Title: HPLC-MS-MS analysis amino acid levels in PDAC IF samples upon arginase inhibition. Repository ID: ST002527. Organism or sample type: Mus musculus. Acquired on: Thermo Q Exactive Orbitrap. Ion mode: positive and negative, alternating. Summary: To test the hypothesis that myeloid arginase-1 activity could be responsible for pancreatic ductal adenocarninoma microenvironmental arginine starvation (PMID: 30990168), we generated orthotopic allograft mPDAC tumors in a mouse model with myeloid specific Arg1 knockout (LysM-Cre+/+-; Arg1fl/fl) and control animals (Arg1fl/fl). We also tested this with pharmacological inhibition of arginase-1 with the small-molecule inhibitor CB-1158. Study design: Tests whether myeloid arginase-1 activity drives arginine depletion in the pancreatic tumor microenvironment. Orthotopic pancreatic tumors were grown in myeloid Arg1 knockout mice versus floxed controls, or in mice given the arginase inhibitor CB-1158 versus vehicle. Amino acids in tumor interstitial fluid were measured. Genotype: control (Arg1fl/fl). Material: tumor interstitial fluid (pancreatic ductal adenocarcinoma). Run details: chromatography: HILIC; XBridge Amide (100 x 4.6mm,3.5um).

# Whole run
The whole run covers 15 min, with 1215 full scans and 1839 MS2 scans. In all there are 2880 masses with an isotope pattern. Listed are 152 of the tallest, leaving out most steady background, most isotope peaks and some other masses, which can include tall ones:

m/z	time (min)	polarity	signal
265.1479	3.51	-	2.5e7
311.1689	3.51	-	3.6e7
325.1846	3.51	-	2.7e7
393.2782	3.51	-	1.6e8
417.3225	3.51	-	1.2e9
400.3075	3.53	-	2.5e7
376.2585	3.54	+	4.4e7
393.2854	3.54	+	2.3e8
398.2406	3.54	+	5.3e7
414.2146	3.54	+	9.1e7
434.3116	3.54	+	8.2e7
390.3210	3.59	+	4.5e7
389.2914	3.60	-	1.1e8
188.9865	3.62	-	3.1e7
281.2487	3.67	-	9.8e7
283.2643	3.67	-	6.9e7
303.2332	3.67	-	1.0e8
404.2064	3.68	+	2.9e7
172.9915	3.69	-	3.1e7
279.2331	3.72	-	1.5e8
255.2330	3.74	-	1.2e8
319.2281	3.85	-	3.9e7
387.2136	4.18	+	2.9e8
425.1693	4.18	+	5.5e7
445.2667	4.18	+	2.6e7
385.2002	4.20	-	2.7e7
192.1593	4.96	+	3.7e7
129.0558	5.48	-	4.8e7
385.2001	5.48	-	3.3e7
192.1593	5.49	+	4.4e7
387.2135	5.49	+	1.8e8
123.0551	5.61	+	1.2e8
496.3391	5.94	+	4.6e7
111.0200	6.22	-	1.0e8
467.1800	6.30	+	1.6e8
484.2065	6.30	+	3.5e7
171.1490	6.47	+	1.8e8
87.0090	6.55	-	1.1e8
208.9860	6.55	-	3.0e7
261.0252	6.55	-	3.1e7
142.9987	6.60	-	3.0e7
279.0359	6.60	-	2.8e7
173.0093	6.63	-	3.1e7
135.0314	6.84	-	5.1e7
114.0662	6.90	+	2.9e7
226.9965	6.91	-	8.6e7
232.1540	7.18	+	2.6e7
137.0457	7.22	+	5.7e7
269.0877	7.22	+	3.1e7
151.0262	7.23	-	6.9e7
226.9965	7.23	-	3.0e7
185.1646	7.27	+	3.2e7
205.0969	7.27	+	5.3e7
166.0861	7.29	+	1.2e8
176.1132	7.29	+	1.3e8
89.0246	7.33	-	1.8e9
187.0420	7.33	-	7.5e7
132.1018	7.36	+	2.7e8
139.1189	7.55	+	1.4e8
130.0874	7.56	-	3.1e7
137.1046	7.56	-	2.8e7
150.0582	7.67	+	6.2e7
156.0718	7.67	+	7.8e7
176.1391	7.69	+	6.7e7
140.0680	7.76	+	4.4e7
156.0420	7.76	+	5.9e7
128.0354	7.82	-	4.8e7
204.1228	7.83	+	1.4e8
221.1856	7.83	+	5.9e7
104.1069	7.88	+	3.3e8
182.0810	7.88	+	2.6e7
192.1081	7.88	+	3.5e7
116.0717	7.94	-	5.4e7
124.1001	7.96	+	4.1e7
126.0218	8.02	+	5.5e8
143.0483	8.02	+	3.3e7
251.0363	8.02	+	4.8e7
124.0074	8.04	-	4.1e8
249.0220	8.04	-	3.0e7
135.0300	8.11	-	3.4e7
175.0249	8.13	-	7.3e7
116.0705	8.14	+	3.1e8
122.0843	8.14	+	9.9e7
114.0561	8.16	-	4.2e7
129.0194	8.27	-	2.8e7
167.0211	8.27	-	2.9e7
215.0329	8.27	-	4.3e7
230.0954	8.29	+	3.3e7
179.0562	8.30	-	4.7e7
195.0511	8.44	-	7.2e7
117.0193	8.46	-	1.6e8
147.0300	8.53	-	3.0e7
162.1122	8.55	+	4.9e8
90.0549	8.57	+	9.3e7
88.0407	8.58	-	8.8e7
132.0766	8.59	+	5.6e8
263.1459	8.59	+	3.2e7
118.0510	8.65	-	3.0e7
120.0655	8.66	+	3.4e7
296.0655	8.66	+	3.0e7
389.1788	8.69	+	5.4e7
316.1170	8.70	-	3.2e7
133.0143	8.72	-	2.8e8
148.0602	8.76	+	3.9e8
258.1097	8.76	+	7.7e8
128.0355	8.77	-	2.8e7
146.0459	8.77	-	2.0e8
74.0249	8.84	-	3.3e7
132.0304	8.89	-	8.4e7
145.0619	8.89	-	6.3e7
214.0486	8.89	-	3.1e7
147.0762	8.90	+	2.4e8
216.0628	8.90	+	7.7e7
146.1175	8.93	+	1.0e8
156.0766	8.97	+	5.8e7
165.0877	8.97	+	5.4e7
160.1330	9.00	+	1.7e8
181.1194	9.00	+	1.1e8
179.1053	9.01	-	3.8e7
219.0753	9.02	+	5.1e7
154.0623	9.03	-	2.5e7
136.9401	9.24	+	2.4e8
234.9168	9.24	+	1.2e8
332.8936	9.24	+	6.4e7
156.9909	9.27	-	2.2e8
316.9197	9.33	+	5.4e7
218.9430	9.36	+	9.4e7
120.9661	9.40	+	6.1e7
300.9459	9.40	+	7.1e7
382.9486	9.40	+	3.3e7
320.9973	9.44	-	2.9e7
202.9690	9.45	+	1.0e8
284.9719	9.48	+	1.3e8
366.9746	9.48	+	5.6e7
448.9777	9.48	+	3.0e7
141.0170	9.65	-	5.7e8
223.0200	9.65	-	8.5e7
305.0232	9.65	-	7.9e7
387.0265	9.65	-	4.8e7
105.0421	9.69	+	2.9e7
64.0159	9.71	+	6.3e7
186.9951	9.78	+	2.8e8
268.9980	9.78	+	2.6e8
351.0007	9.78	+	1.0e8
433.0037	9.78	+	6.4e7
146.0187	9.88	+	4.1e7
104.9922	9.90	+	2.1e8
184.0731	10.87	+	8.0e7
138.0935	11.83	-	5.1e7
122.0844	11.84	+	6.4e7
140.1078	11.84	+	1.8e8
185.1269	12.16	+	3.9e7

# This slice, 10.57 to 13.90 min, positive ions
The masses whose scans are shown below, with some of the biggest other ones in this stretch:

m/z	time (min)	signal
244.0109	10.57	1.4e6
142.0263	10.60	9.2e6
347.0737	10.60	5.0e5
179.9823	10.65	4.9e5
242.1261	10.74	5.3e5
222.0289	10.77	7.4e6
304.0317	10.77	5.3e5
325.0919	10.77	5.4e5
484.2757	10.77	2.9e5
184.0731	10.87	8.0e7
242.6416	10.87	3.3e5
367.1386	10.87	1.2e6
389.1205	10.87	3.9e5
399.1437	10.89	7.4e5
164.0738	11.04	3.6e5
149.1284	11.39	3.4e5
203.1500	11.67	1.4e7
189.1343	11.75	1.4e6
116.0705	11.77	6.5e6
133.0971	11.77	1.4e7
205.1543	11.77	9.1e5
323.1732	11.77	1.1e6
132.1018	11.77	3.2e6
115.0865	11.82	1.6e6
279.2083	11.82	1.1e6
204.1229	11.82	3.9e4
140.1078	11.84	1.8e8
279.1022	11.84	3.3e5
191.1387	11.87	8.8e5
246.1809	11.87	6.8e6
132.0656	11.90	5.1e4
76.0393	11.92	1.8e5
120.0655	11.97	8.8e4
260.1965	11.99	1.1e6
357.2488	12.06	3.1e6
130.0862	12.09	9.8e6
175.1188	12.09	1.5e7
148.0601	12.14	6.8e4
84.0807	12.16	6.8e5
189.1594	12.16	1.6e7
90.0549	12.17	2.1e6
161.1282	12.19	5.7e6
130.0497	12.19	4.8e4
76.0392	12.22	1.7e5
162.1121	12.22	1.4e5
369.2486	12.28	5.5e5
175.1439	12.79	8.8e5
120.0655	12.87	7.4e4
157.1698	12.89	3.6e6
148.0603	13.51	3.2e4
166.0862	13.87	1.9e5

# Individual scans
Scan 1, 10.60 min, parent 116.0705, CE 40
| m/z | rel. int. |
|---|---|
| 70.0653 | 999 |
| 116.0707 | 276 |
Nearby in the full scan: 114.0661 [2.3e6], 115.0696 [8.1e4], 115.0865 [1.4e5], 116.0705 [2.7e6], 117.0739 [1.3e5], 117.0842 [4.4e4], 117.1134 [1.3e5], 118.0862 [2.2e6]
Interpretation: [M+H]+ of C5H9NO2: Proline, O=C(O)C1CCCN1. A better scan would help confirm this. Confidence 0.90.
Fragment ions:
- 116.0707 C5H10NO2+ precursor
- 70.0653 C4H8N+ pyrrolinium (proline/pyrrolidine immonium)
Structure candidates for C5H9NO2 [M+H]+, most likely first:
- Proline, O=C(O)C1CCCN1 90%
- none of these 10%

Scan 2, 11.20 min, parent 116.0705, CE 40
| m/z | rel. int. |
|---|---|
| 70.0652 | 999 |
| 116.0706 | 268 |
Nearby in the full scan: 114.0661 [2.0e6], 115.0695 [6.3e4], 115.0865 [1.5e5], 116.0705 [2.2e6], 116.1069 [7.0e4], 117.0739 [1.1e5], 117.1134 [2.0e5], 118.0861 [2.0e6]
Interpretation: [M+H]+ of C5H9NO2: Proline, O=C(O)C1CCCN1. Confidence 0.90. Class: Carboxylic acids and derivatives. A better scan would help confirm this.
Fragment ions:
- 116.0706 C5H10NO2+ precursor
- 70.0652 C4H8N+ pyrrolinium (proline/pyrrolidine immonium)
Structure candidates for C5H9NO2 [M+H]+, most likely first:
- Proline, O=C(O)C1CCCN1 90%
- none of these 10%

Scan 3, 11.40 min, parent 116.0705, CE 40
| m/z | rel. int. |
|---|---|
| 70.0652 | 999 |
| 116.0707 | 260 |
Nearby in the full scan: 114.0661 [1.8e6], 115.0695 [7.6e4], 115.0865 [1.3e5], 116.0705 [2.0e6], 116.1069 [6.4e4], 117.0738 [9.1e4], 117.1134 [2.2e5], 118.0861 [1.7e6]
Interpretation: Ion formula C5H10NO2+; adduct and structure open. Confidence 1.00. Class: Carboxylic acids and derivatives. Possibly formed in the source.
Fragment ions:
- 116.0707 C5H10NO2+ precursor
- 70.0652 C4H8N+

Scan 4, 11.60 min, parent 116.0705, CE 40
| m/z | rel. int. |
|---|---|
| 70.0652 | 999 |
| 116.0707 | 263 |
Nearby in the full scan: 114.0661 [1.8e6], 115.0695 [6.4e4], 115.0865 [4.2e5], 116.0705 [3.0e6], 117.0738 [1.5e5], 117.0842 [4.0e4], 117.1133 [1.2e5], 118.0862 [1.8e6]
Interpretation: [M+H]+ of C5H9NO2: Proline, O=C(O)C1CCCN1. A better scan would help confirm this. Confidence 0.90.
Fragment ions:
- 116.0707 C5H10NO2+ precursor
- 70.0652 C4H8N+ pyrrolinium (proline/pyrrolidine immonium)
Structure candidates for C5H9NO2 [M+H]+, most likely first:
- Proline, O=C(O)C1CCCN1 90%
- none of these 10%

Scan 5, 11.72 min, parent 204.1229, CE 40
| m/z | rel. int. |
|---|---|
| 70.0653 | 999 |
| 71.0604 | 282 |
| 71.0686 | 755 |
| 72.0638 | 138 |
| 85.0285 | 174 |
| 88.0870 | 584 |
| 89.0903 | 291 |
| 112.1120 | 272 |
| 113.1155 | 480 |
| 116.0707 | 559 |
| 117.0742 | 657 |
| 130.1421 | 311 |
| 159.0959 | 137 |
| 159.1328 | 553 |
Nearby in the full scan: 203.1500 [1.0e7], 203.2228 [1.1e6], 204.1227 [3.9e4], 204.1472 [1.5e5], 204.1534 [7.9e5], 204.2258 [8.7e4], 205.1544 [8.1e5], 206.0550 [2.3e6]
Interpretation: Tentative composition C9H18NO4+. Some main peaks are unassigned, so the spectrum may be mixed. The spectrum may be mixed.

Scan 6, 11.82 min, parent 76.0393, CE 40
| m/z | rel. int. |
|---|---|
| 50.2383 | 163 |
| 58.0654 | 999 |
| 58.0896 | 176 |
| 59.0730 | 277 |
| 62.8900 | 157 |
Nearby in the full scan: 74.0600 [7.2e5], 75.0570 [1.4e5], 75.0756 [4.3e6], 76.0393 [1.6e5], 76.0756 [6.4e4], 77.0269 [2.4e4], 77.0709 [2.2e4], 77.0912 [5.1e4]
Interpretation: Tentative composition C2H6NO2+. Some main peaks are unassigned, so the spectrum may be mixed.

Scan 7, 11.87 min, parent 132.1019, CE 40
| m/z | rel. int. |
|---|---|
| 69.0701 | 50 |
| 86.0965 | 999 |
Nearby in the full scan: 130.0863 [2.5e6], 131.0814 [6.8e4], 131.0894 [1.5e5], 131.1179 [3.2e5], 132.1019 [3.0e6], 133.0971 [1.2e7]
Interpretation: C6H14NO2+; most likely C6H13NO2 as [M+H]+. No structure assigned. Confidence 0.86.
Fragment ions:
- 86.0965 C5H12N+
- 69.0701 C5H9+
Structure candidates for C6H13NO2 [M+H]+, most likely first:
- Leucine, CC(C)CC(N)C(=O)O 34%
- Isoleucine, CCC(C)C(N)C(=O)O 8%
- none of these 58%

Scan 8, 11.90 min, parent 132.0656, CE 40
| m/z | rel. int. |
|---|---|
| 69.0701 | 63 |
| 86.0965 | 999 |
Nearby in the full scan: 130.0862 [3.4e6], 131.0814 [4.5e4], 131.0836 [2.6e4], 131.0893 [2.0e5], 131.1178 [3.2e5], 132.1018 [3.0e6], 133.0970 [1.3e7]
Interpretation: Ion formula C5H10NO3+; adduct and structure open. A better scan would help confirm this. Some main peaks are unassigned, so the spectrum may be mixed. The spectrum may be mixed.

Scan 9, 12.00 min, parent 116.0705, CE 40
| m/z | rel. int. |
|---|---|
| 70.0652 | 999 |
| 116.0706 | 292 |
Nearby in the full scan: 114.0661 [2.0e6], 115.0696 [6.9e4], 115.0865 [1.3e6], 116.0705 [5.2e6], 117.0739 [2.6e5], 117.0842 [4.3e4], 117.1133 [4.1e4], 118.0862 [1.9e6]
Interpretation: C5H10NO2+; most likely C5H9NO2 as [M+H]+. No structure assigned. A better scan would help confirm this. Confidence 0.73.
Fragment ions:
- 116.0706 C5H10NO2+ precursor
- 70.0652 C4H8N+
Structure candidates for C5H9NO2 [M+H]+, most likely first:
- Proline, O=C(O)C1CCCN1 32%
- Allylglycine, C=CCC(N)C(=O)O 3%
- none of these 65%

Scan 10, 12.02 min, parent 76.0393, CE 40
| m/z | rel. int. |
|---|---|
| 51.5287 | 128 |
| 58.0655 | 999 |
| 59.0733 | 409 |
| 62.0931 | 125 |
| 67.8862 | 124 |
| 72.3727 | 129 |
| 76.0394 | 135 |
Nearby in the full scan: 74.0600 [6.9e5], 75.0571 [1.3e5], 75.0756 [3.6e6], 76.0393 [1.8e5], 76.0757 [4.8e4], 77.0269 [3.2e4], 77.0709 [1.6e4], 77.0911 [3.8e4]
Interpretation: Tentative composition C2H6NO2+. Some main peaks are unassigned, so the spectrum may be mixed.

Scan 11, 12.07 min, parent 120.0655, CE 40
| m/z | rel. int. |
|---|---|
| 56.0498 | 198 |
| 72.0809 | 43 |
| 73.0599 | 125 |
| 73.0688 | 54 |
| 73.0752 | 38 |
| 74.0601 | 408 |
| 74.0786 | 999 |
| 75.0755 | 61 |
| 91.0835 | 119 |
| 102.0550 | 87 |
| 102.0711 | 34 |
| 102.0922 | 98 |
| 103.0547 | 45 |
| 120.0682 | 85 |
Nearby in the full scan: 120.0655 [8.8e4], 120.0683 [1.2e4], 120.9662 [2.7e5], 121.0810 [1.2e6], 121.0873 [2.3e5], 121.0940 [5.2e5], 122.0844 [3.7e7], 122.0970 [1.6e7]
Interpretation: Ion formula C4H10NO3+; adduct and structure open. The spectrum may be mixed.

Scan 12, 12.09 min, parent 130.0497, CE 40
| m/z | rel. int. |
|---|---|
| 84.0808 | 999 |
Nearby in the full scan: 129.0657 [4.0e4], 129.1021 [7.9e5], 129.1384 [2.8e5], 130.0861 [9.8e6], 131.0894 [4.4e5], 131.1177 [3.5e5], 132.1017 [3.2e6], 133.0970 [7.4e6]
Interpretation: Tentative composition C5H8NO3+. Some main peaks are unassigned, so the spectrum may be mixed. The spectrum may be mixed.

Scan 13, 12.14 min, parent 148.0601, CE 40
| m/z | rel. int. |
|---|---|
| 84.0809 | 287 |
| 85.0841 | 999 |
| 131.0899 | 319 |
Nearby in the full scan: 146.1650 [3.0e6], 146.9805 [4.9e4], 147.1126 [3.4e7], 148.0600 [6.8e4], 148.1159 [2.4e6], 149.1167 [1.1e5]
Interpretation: Ion formula C5H10NO4+; adduct and structure open. Some main peaks are unassigned, so the spectrum may be mixed. The spectrum may be mixed.

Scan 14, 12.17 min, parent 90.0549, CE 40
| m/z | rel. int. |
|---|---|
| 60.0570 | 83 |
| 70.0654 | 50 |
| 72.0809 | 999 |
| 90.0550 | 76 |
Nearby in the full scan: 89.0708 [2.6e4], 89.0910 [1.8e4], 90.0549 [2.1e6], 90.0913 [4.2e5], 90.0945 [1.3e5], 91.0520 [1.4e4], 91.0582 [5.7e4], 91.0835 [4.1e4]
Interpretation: Ion formula C3H8NO2+; adduct and structure open. Some main peaks are unassigned, so the spectrum may be mixed.

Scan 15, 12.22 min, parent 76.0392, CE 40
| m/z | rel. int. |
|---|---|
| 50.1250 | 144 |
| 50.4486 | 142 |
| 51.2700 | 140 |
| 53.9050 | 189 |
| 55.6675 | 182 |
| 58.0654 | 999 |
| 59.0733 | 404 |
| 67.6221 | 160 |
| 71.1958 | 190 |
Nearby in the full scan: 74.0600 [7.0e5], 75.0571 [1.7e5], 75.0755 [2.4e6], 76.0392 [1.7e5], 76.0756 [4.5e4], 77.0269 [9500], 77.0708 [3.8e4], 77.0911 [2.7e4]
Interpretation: Tentative composition C2H6NO2+. Some main peaks are unassigned, so the spectrum may be mixed.

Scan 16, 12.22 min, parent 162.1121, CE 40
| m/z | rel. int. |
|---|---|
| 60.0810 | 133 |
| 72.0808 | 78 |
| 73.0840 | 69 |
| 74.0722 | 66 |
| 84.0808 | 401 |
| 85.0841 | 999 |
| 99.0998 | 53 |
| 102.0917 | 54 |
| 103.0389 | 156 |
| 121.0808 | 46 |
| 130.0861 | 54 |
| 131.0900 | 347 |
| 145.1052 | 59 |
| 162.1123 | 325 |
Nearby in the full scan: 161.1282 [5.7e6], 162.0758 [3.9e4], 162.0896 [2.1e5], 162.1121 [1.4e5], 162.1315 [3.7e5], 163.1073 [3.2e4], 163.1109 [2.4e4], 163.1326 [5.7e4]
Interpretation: Tentative composition C7H16NO3+. Some main peaks are unassigned, so the spectrum may be mixed. The spectrum may be mixed.

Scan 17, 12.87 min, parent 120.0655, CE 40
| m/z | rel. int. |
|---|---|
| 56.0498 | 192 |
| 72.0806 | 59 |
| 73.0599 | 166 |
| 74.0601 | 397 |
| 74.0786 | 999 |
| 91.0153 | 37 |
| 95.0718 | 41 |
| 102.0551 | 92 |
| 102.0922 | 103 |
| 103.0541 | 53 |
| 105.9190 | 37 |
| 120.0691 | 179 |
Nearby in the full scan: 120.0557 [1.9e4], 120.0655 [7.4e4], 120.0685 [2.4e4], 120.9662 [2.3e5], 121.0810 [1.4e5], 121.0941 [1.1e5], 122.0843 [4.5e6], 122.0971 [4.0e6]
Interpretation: Ion formula C4H10NO3+; adduct and structure open. The spectrum may be mixed.

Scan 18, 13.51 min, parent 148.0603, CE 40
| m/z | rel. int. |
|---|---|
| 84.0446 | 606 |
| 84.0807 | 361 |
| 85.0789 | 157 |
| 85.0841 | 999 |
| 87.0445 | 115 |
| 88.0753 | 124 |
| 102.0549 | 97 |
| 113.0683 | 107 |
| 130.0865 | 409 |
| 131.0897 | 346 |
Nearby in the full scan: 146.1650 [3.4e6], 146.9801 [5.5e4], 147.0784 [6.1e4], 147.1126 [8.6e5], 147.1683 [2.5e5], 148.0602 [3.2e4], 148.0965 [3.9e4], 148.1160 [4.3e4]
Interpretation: Ion formula C5H10NO4+; adduct and structure open. Some main peaks are unassigned, so the spectrum may be mixed. The spectrum may be mixed.

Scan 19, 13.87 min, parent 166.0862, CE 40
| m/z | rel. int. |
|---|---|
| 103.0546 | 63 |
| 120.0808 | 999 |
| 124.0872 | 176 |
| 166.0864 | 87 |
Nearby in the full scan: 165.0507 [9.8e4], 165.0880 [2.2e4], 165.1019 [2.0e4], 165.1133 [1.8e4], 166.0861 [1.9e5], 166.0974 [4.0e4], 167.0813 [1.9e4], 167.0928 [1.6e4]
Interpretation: C9H12NO2+; most likely C9H11NO2 as [M+H]+. No structure assigned. Confidence 0.87.
Fragment ions:
- 166.0864 C9H12NO2+ precursor
- 120.0808 C8H10N+
- 103.0546 C8H7+
Structure candidates for C9H11NO2 [M+H]+, most likely first:
- Phenylalanine, NC(Cc1ccccc1)C(=O)O 34%
- none of these 66%

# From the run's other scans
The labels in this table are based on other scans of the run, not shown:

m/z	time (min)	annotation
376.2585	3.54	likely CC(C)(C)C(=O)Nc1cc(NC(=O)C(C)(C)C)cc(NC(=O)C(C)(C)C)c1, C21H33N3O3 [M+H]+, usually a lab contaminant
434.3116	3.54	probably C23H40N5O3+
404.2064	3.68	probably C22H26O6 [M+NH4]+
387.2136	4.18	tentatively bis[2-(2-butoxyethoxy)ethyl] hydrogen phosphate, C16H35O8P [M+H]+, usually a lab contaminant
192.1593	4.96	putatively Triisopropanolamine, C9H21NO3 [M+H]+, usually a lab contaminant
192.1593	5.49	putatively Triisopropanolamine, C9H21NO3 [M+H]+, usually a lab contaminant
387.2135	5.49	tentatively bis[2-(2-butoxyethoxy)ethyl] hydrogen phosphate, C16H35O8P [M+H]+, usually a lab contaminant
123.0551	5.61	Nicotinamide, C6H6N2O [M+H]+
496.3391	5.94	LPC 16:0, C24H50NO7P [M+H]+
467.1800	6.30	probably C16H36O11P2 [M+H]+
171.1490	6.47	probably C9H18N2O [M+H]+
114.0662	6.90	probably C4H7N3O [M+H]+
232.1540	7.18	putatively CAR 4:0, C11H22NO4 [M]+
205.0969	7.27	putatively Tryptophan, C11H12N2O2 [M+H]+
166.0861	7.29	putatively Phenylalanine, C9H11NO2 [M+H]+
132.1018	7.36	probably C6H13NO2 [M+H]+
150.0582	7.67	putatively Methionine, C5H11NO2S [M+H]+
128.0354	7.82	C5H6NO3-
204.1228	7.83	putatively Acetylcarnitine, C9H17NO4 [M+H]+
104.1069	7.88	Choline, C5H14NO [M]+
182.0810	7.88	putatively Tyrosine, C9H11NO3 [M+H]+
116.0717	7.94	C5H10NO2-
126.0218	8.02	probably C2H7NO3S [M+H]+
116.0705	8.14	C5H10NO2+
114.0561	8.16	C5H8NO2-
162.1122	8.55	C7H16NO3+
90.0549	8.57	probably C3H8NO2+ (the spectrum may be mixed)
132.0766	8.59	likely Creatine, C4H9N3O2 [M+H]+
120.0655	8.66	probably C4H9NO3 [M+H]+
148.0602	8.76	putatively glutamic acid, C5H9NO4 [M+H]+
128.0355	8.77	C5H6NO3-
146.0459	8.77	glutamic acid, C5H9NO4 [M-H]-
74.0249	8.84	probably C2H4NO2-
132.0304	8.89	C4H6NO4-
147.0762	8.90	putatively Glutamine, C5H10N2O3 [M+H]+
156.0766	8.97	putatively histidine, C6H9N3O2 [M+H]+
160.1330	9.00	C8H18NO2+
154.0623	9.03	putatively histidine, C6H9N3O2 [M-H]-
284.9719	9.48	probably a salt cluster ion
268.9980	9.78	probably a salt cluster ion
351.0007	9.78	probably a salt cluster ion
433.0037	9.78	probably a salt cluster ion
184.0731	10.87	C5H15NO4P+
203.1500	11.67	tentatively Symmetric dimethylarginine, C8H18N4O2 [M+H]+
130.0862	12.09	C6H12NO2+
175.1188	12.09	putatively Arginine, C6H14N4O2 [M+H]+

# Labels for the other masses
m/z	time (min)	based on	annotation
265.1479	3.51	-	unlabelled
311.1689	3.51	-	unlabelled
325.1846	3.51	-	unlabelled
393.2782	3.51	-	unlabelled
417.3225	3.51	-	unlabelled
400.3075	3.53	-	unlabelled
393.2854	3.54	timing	probably [M+NH4]+ of the molecule that gives 376.2585 (C21H33N3O3), usually a lab contaminant
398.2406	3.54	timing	probably [M+Na]+ of the molecule that gives 376.2585 (C21H33N3O3), usually a lab contaminant
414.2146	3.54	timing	probably [M+K]+ of the molecule that gives 376.2585 (C21H33N3O3), usually a lab contaminant
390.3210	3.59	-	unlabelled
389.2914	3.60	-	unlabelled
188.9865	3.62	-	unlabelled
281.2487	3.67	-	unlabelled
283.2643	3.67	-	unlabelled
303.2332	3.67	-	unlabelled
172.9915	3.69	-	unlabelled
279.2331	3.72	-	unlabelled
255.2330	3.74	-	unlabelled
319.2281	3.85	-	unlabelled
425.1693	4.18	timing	probably [M+K]+ of the molecule that gives 387.2136 (C16H35O8P), usually a lab contaminant
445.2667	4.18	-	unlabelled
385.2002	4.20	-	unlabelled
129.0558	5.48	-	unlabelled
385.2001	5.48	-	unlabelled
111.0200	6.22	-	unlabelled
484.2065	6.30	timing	probably [M+NH4]+ of the molecule that gives 467.1800 (C16H36O11P2)
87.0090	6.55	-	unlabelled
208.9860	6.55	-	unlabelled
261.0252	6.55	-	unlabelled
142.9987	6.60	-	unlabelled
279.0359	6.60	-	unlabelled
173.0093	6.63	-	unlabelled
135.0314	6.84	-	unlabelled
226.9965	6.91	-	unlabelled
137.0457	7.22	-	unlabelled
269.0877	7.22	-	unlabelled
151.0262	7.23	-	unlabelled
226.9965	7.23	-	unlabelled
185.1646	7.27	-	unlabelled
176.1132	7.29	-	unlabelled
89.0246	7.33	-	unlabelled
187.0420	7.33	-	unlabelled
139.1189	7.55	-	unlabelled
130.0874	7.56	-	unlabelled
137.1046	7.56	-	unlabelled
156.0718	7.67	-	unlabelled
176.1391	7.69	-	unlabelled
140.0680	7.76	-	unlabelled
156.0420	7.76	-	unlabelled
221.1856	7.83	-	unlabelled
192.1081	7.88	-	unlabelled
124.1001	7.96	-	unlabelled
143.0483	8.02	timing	probably [M+NH4]+ of the molecule that gives 126.0218 (C2H7NO3S)
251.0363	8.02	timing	probably [2M+H]+ of the molecule that gives 126.0218 (C2H7NO3S)
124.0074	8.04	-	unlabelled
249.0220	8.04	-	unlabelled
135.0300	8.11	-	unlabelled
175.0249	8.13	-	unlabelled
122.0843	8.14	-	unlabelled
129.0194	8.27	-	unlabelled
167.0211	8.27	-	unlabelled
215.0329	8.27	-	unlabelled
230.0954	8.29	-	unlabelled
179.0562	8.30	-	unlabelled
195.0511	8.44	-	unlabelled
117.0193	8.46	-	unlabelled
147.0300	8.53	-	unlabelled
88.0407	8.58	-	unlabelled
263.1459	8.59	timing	probably [2M+H]+ of the molecule that gives 132.0766 (likely Creatine)
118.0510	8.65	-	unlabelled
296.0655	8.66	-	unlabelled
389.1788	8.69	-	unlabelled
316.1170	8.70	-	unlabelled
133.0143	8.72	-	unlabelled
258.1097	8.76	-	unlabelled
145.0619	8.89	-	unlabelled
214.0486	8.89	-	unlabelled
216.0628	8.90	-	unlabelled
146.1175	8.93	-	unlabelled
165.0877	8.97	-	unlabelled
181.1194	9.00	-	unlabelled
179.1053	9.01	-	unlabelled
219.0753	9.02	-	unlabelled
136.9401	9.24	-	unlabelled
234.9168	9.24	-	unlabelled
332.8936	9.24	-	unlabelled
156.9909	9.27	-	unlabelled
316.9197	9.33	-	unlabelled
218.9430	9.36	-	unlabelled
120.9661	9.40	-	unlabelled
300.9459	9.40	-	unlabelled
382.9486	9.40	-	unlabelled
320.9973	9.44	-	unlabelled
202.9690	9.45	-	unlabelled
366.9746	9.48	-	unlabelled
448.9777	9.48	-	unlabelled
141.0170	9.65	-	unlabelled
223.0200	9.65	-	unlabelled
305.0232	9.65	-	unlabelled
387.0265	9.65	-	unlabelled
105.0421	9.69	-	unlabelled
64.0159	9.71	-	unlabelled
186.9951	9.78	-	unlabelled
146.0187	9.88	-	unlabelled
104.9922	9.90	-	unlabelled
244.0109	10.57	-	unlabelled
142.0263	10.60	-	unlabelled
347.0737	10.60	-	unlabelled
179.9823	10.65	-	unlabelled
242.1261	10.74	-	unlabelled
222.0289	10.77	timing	probably [M+K]+ of the molecule that gives 184.0731 (C5H14NO4P)
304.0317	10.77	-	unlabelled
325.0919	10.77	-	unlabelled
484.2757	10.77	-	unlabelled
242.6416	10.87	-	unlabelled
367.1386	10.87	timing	probably [2M+H]+ of the molecule that gives 184.0731 (C5H14NO4P)
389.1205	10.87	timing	probably [2M+Na]+ of the molecule that gives 184.0731 (C5H14NO4P)
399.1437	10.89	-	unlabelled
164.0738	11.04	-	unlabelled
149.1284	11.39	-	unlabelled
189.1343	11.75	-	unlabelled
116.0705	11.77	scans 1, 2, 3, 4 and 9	likely Proline, C5H9NO2 [M+H]+
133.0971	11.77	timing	probably [M+NH4]+ of the molecule that gives 116.0705 (likely Proline)
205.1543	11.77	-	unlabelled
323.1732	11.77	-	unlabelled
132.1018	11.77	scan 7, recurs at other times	probably C6H13NO2 [M+H]+ (perhaps background, or a peak's tail)
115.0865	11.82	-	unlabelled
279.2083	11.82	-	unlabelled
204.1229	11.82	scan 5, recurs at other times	tentatively C9H18NO4+ (the spectrum may be mixed) (perhaps background, or a peak's tail)
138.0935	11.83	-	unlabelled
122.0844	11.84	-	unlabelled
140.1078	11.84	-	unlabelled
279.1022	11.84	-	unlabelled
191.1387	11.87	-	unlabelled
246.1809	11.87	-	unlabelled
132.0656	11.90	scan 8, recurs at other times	probably C5H10NO3+ (the spectrum may be mixed) (perhaps background, or a peak's tail)
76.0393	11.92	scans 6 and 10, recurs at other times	tentatively C2H6NO2+ (the spectrum may be mixed) (perhaps background, or a peak's tail)
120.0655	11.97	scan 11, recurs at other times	probably C4H10NO3+ (the spectrum may be mixed) (perhaps background, or a peak's tail)
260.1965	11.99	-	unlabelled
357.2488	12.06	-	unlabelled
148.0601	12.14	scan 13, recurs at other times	probably C5H10NO4+ (the spectrum may be mixed) (perhaps background, or a peak's tail)
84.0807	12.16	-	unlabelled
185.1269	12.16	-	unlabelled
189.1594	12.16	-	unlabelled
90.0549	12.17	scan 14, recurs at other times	probably C3H8NO2+ (the spectrum may be mixed) (perhaps background, or a peak's tail)
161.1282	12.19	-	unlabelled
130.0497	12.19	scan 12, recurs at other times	tentatively C5H8NO3+ (the spectrum may be mixed) (perhaps background, or a peak's tail)
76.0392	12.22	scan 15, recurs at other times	tentatively C2H6NO2+ (the spectrum may be mixed) (perhaps background, or a peak's tail)
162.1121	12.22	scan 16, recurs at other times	tentatively C7H16NO3+ (the spectrum may be mixed) (perhaps background, or a peak's tail)
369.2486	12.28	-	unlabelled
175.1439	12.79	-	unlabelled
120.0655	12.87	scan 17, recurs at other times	probably C4H10NO3+ (the spectrum may be mixed) (perhaps background, or a peak's tail)
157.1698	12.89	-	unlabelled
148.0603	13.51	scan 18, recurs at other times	probably C5H10NO4+ (the spectrum may be mixed) (perhaps background, or a peak's tail)
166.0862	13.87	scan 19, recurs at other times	probably C9H11NO2 [M+H]+ (perhaps background, or a peak's tail)

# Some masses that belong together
- At 3.54 min, 4 masses probably come from one molecule, likely CC(C)(C)C(=O)Nc1cc(NC(=O)C(C)(C)C)cc(NC(=O)C(C)(C)C)c1 (C21H33N3O3), usually a lab contaminant: 376.2585 [M+H]+, 398.2406 [M+Na]+, 393.2854 [M+NH4]+ and 414.2146 [M+K]+.
- At 4.18 min, 2 masses probably come from one molecule, tentatively bis[2-(2-butoxyethoxy)ethyl] hydrogen phosphate (C16H35O8P), usually a lab contaminant: 387.2136 [M+H]+ and 425.1693 [M+K]+.
- At 6.30 min, 2 masses probably come from one molecule, C16H36O11P2: 467.1800 [M+H]+ and 484.2065 [M+NH4]+.
- At 8.02 min, 3 masses probably come from one molecule, C2H7NO3S: 126.0218 [M+H]+, 143.0483 [M+NH4]+ and 251.0363 [2M+H]+.
- At 8.59 min, 2 masses probably come from one molecule, likely Creatine (C4H9N3O2): 132.0766 [M+H]+ and 263.1459 [2M+H]+.
- At 10.87 min, 4 masses probably come from one molecule, C5H14NO4P: 184.0731 [M+H]+, 222.0289 [M+K]+, 367.1386 [2M+H]+ and 389.1205 [2M+Na]+.
- At 11.77 min, 2 masses probably come from one molecule, likely Proline (C5H9NO2): 116.0705 [M+H]+ and 133.0971 [M+NH4]+.